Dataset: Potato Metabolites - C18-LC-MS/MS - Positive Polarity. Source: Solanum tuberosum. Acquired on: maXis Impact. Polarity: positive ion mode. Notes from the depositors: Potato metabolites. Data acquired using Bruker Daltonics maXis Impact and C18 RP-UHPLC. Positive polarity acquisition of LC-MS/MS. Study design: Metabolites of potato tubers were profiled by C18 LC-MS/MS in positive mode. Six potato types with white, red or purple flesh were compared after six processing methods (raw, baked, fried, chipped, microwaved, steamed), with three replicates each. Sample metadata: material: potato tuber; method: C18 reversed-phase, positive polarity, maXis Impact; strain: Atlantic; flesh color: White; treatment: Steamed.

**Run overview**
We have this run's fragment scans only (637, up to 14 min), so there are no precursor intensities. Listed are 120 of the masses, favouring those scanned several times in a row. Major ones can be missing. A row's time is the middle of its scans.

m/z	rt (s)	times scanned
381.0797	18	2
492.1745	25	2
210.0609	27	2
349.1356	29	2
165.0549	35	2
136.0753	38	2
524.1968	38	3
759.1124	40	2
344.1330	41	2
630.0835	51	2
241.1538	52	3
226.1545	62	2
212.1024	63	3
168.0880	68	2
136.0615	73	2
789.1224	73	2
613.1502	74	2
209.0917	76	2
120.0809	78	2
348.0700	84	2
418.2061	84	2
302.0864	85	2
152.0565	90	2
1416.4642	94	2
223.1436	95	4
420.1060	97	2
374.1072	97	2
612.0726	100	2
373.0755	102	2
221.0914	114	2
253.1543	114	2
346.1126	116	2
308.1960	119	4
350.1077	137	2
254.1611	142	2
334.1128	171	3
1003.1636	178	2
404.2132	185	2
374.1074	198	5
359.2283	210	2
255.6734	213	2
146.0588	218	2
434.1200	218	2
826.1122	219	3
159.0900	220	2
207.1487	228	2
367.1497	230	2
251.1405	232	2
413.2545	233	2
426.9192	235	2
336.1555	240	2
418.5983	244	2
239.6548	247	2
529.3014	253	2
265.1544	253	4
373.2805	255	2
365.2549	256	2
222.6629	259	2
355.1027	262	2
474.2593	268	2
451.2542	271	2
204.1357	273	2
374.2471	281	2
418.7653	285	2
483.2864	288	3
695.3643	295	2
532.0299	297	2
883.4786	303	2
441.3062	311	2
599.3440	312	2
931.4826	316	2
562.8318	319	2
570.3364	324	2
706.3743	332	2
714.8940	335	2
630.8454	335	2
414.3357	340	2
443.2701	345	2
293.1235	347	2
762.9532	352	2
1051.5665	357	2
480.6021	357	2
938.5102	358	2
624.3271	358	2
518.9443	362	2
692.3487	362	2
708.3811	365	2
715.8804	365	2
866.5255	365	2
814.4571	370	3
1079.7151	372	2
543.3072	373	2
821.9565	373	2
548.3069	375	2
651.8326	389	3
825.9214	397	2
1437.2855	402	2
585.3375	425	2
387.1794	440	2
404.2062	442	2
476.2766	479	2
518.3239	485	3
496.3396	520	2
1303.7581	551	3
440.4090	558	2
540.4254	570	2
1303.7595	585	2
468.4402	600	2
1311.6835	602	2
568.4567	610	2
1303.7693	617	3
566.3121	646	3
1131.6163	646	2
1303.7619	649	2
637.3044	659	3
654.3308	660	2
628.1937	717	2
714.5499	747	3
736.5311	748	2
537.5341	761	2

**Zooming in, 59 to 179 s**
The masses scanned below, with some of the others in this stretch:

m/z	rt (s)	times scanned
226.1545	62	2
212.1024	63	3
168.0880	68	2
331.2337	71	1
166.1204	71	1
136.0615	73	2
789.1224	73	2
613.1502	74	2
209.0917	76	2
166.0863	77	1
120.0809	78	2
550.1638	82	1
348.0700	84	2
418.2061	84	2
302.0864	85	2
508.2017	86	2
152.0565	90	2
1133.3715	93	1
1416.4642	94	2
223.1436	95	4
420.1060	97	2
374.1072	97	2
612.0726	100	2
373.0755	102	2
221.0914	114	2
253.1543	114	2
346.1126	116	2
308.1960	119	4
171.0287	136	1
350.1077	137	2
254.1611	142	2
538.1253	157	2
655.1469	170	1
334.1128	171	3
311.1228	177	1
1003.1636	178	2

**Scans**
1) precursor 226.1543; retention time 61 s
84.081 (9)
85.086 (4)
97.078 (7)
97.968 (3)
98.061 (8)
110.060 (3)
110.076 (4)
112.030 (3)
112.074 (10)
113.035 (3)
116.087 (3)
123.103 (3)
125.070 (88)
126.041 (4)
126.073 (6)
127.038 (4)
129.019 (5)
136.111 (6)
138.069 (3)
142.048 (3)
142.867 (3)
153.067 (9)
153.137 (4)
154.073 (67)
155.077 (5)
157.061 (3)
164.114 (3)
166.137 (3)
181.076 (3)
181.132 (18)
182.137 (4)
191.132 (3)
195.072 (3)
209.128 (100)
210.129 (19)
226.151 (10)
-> Tentative composition C11H20N3O2+. A better scan would help confirm this.
Peaks:
- 209.128 = C11H17N2O2+
- 181.132 = C10H17N2O+
- 154.073 = C7H10N2O2+•
- 153.137 = C9H17N2+
- 136.111 = C9H14N+
- 125.070 = C6H9N2O+
- 84.081 = C5H10N+

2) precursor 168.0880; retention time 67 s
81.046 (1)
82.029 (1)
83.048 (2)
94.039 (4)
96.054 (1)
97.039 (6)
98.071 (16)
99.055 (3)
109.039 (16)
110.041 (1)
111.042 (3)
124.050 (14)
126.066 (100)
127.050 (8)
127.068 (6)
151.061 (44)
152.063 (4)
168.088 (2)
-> C6H10N5O+; most likely C6H9N5O as [M+H]+. No structure assigned.
Peaks:
- 168.088 = C6H10N5O+ precursor
- 151.061 = C6H7N4O+
- 126.066 = C5H8N3O+
- 124.050 = C5H6N3O+
- 109.039 = C5H5N2O+
- 98.071 = C4H8N3+
- 97.039 = C4H5N2O+

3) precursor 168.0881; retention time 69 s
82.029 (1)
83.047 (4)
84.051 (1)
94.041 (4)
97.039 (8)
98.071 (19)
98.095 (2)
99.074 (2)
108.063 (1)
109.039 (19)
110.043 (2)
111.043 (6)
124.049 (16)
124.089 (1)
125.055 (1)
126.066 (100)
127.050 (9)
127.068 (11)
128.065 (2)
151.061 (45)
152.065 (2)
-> C6H10N5O+; most likely C6H9N5O as [M+H]+. No structure assigned.
Peaks:
- 151.061 = C6H7N4O+
- 126.066 = C5H8N3O+
- 109.039 = C5H5N2O+
- 98.071 = C4H8N3+
- 97.039 = C4H5N2O+

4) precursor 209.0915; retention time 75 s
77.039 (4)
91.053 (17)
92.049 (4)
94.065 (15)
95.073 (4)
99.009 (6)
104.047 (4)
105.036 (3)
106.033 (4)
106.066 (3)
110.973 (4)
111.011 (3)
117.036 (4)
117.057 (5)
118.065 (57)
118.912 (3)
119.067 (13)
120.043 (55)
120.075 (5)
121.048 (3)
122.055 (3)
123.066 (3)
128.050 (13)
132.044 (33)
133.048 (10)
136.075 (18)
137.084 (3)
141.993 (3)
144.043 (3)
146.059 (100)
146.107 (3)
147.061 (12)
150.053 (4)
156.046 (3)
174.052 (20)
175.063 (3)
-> Level 2: Kynurenine | C10H12N2O3 | [M+H]+ | Nc1ccccc1C(=O)CC(N)C(=O)O.
Peaks:
- 146.059 = C9H8NO+
- 136.075 = C8H10NO+ (*CC(=O)c1ccccc1N)
- 132.044 = C8H6NO+
- 120.043 = C7H6NO+ (*C(=O)c1ccccc1N)
- 118.065 = C8H8N+
- 94.065 = C6H8N+ (*c1ccccc1N)
- 92.049 = C6H6N+ (*c1ccccc1N)
- 91.053 = C7H7+

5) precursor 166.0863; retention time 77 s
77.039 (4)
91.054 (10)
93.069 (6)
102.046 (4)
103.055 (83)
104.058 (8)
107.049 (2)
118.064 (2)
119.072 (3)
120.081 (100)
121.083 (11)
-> Level 2: Phenylalanine | C9H11NO2 | [M+H]+ | NC(Cc1ccccc1)C(=O)O.
Peaks:
- 118.064 = C8H8N+
- 107.049 = C7H7O+
- 103.055 = C8H7+
- 93.069 = C7H9+ (*Cc1ccccc1)
- 91.054 = C7H7+ benzyl/tropylium

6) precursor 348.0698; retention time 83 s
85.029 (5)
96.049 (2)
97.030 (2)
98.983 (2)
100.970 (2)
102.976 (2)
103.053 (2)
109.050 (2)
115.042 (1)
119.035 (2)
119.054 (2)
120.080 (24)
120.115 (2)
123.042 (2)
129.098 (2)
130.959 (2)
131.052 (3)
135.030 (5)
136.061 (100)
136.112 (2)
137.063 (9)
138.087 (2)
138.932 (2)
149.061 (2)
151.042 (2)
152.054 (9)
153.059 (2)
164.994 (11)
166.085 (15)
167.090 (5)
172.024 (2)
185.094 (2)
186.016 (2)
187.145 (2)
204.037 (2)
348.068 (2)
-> Ion formula C10H15N5O7P+; adduct and structure open.
Peaks:
- 348.068 = C10H15N5O7P+ precursor
- 164.994 = C4H6O5P+
- 135.030 = C5H3N4O+

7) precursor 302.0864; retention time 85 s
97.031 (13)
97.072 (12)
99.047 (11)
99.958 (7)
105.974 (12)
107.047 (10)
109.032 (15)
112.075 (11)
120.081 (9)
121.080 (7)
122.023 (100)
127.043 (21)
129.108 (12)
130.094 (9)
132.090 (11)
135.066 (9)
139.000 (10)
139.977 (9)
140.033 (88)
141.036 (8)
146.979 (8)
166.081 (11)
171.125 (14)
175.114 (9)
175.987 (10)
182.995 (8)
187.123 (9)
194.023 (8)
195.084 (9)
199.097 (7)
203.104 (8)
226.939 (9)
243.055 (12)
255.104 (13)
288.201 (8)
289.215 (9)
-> Ion formula C12H16NO8+; adduct and structure open.
Peaks:
- 199.097 = C10H15O4+
- 140.033 = C6H6NO3+
- 122.023 = C6H4NO2+
- 112.075 = C6H10NO+

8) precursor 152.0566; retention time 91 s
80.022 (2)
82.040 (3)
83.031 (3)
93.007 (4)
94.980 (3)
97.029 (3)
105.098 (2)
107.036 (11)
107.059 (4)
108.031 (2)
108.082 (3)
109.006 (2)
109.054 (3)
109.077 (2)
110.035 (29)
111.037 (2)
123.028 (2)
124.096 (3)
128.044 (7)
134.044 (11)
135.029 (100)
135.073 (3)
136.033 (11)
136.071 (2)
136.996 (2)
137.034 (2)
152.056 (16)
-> Ion formula C5H6N5O+; adduct and structure open. A better scan would help confirm this.
Peaks:
- 152.056 = C5H6N5O+ precursor
- 135.029 = C5H3N4O+
- 110.035 = C4H4N3O+
- 107.036 = C4H3N4+

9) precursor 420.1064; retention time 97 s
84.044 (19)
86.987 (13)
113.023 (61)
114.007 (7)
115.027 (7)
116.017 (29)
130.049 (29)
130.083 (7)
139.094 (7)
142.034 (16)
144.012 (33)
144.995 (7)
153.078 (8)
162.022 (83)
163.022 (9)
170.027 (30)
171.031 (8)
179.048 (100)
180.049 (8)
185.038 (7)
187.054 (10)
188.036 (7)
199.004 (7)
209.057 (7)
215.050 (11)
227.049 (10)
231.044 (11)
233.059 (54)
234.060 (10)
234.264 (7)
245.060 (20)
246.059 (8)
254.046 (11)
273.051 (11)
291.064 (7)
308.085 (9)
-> C15H22N3O9S+; most likely C15H21N3O9S as [M+H]+. No structure assigned.
Peaks:
- 291.064 = C10H15N2O6S+
- 246.059 = C13H12NO2S+
- 245.060 = C9H13N2O4S+
- 233.059 = C8H13N2O4S+
- 231.044 = C8H11N2O4S+
- 227.049 = C9H11N2O3S+
- 215.050 = C4H11N2O8+
- 170.027 = C7H8NO2S+
- 162.022 = C5H8NO3S+
- 144.995 = C5H5O3S+
- 144.012 = C5H6NO2S+
- 142.034 = C2H8NO6+
- 130.049 = C5H8NO3+
- 113.023 = C5H5O3+
- 84.044 = C4H6NO+

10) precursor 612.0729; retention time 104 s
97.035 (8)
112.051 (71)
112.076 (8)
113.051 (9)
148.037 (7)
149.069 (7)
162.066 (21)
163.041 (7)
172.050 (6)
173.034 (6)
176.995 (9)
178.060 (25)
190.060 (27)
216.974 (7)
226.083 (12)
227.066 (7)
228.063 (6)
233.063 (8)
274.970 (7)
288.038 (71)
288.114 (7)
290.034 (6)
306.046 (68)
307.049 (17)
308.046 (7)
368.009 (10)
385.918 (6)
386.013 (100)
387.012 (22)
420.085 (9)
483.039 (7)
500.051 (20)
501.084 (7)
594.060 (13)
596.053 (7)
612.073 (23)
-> C18H24N5O15P2+; most likely C18H23N5O15P2 as [M+H]+. No structure assigned.
Possible structures for C18H23N5O15P2 [M+H]+ (probability):
- Nc1ccn(C2OC3COP(=O)(O)OC4C(COP(=O)(O)OC3C2O)OC(n2ccc(=O)[nH]c2=O)C4O)c(=O)n1 (0.11)
- Nc1ccn(C2OC(COP(=O)(O)OC3C(CO)OC(n4ccc(=O)[nH]c4=O)C3O)C3OP(=O)(O)OC32)c(=O)n1 (in silico) (0.06)
- not listed (0.83)
Peaks:
- 612.073 = C18H24N5O15P2+ precursor
- 594.060 = C18H22N5O14P2+
- 306.046 = C11H8N5O6+
- 274.970 = C7H4N2O8P+
- 228.063 = C6H15NO6P+
- 227.066 = C9H11N2O5+
- 216.974 = C3H6O9P+
- 178.060 = C8H8N3O2+
- 162.066 = C8H8N3O+
- 112.051 = C4H6N3O+

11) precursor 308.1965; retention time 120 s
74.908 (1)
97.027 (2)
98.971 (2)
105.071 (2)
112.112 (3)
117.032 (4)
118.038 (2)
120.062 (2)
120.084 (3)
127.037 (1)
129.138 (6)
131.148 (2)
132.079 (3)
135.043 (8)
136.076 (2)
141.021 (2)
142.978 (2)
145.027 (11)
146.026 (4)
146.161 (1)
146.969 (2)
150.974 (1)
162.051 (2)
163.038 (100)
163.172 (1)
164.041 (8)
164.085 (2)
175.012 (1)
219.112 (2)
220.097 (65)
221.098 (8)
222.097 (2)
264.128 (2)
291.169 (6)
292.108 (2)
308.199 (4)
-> C16H26N3O3+; most likely C16H25N3O3 as [M+H]+. No structure assigned.
Possible structures for C16H25N3O3 [M+H]+ (probability):
- N-caffeoylspermidine, NCCCCNCCCNC(=O)C=Cc1ccc(O)c(O)c1 (0.33)
- NCCCNCCCCNC(=O)C=Cc1ccc(O)c(O)c1 (in silico) (0.14)
- not listed (0.53)
Peaks:
- 308.199 = C16H26N3O3+ precursor
- 291.169 = C16H23N2O3+
- 220.097 = C12H14NO3+
- 163.038 = C9H7O3+
- 145.027 = C9H5O2+
- 135.043 = C8H7O2+
- 129.138 = C7H17N2+

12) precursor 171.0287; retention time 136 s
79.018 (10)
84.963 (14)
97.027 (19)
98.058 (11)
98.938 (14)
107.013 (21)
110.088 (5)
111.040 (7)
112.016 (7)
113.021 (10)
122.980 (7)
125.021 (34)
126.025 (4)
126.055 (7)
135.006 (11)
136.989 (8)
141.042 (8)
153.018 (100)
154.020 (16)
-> C7H7O5+; most likely C7H6O5 as [M+H]+. No structure assigned.
Possible structures for C7H6O5 [M+H]+ (probability):
- Phloroglucinol carboxylic acid, O=C(O)c1c(O)cc(O)cc1O (0.17)
- 5-hydroxy-2-methyl-4-oxopyran-3-carboxylic acid, Cc1occ(O)c(=O)c1C(=O)O (0.12)
- 4-hydroxy-3,5-dioxocyclohexene-1-carboxylic acid, O=C(O)C1=CC(=O)C(O)C(=O)C1 (0.09)
- not listed (0.62)
Peaks:
- 153.018 = C7H5O4+
- 97.027 = C5H5O2+
- 79.018 = C5H3O+

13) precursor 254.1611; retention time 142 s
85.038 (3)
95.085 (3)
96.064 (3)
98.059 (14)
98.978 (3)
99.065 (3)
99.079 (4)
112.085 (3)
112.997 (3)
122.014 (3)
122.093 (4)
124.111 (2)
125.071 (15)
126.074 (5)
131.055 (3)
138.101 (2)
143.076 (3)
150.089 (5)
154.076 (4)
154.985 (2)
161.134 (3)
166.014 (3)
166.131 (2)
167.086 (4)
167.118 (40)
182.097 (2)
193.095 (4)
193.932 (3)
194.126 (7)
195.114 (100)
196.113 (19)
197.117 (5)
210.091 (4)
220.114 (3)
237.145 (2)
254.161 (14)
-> Tentative composition C11H20N5O2+. A better scan would help confirm this.

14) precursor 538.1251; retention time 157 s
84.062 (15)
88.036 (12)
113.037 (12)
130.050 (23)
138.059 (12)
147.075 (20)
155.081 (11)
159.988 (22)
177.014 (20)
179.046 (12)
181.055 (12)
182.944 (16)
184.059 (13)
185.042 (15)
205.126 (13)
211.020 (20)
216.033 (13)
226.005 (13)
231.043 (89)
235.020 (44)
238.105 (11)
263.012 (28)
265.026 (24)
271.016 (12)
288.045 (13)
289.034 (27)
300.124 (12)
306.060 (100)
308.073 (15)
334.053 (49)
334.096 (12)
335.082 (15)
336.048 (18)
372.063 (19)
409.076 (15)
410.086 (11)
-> Fragments with one fitting formula: 155.081 C7H11N2O2+, 130.050 C5H8NO3+.

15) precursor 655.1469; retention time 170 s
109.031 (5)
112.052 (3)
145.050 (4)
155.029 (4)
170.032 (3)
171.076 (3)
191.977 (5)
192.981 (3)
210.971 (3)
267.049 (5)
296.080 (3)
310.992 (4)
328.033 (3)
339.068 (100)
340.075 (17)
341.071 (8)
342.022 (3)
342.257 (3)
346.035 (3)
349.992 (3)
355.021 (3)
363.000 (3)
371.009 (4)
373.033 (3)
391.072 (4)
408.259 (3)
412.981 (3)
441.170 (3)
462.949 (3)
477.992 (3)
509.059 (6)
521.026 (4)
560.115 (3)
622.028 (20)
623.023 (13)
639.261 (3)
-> Tentative composition C26H32NaO18+.
Peaks:
- 340.075 = C13H17NaO9+•
- 339.068 = C13H16NaO9+
- 267.049 = C12H11O7+
- 145.050 = C6H9O4+

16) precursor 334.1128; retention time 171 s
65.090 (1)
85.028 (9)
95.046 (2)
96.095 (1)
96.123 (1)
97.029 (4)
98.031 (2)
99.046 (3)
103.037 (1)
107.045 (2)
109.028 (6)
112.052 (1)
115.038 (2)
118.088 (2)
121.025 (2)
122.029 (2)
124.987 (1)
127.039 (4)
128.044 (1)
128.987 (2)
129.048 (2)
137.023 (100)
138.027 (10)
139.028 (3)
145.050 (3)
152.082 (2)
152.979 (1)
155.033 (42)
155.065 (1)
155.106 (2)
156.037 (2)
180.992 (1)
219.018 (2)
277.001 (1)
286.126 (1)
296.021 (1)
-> C13H20NO9+; most likely C13H16O9 as [M+NH4]+. No structure assigned.
Possible structures for C13H16O9 [M+NH4]+ (probability):
- 2,3-dihydroxybenzoic acid 3-O-glucoside, O=C(O)c1cccc(OC2OC(CO)C(O)C(O)C2O)c1O (0.04)
- 2,5-dihydroxybenzoic acid 2-O-glucoside, O=C(O)c1cc(O)ccc1OC1OC(CO)C(O)C(O)C1O (0.03)
- gentisic acid 5-O-beta-glucoside, O=C(O)c1cc(OC2OC(CO)C(O)C(O)C2O)ccc1O (0.03)
- not listed (0.90)
Peaks:
- 155.033 = C7H7O4+
- 137.023 = C7H5O3+
- 127.039 = C6H7O3+
- 109.028 = C6H5O2+
- 85.028 = C4H5O2+

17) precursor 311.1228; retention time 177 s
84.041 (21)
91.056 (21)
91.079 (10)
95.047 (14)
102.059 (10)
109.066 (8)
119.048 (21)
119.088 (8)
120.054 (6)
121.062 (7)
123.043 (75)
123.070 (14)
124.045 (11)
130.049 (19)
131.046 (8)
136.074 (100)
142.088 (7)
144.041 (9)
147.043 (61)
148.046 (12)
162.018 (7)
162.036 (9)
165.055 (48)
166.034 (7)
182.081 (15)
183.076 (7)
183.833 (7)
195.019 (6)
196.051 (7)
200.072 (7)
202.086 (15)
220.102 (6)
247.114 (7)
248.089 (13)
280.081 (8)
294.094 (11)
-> Ion formula C14H19N2O6+; adduct and structure open. A better scan would help confirm this.

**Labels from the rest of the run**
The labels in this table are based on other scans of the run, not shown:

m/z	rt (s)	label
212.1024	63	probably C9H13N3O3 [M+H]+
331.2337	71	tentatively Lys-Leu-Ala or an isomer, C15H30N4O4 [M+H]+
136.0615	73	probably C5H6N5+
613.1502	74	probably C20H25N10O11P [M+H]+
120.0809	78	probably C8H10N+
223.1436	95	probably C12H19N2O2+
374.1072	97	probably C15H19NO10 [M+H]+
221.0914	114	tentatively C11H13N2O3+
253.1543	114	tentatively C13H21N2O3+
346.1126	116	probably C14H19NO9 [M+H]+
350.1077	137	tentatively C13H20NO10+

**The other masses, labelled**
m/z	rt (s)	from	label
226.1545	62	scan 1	tentatively C11H20N3O2+
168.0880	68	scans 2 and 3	probably C6H9N5O [M+H]+
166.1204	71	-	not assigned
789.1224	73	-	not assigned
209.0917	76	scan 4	putatively Kynurenine, C10H12N2O3 [M+H]+
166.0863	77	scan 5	putatively Phenylalanine, C9H11NO2 [M+H]+
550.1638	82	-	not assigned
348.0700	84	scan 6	C10H15N5O7P+
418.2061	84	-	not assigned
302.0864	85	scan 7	C12H16NO8+
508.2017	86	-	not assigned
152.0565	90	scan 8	probably C5H6N5O+
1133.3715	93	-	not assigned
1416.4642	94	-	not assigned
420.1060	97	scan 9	probably C15H21N3O9S [M+H]+
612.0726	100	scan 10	probably C18H23N5O15P2 [M+H]+
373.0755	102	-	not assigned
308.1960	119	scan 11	probably C16H25N3O3 [M+H]+
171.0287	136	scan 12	probably C7H6O5 [M+H]+
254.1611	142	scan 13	tentatively C11H20N5O2+
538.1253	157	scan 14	not assigned
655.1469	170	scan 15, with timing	probably [2M+Na]+ of the molecule that gives 334.1128 (C13H16O9)
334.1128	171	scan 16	probably C13H16O9 [M+NH4]+
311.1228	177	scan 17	probably C14H19N2O6+
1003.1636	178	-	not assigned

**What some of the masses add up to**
- At 171 s, 2 masses probably come from one molecule, C13H16O9: 334.1128 [M+NH4]+ and 655.1469 [2M+Na]+.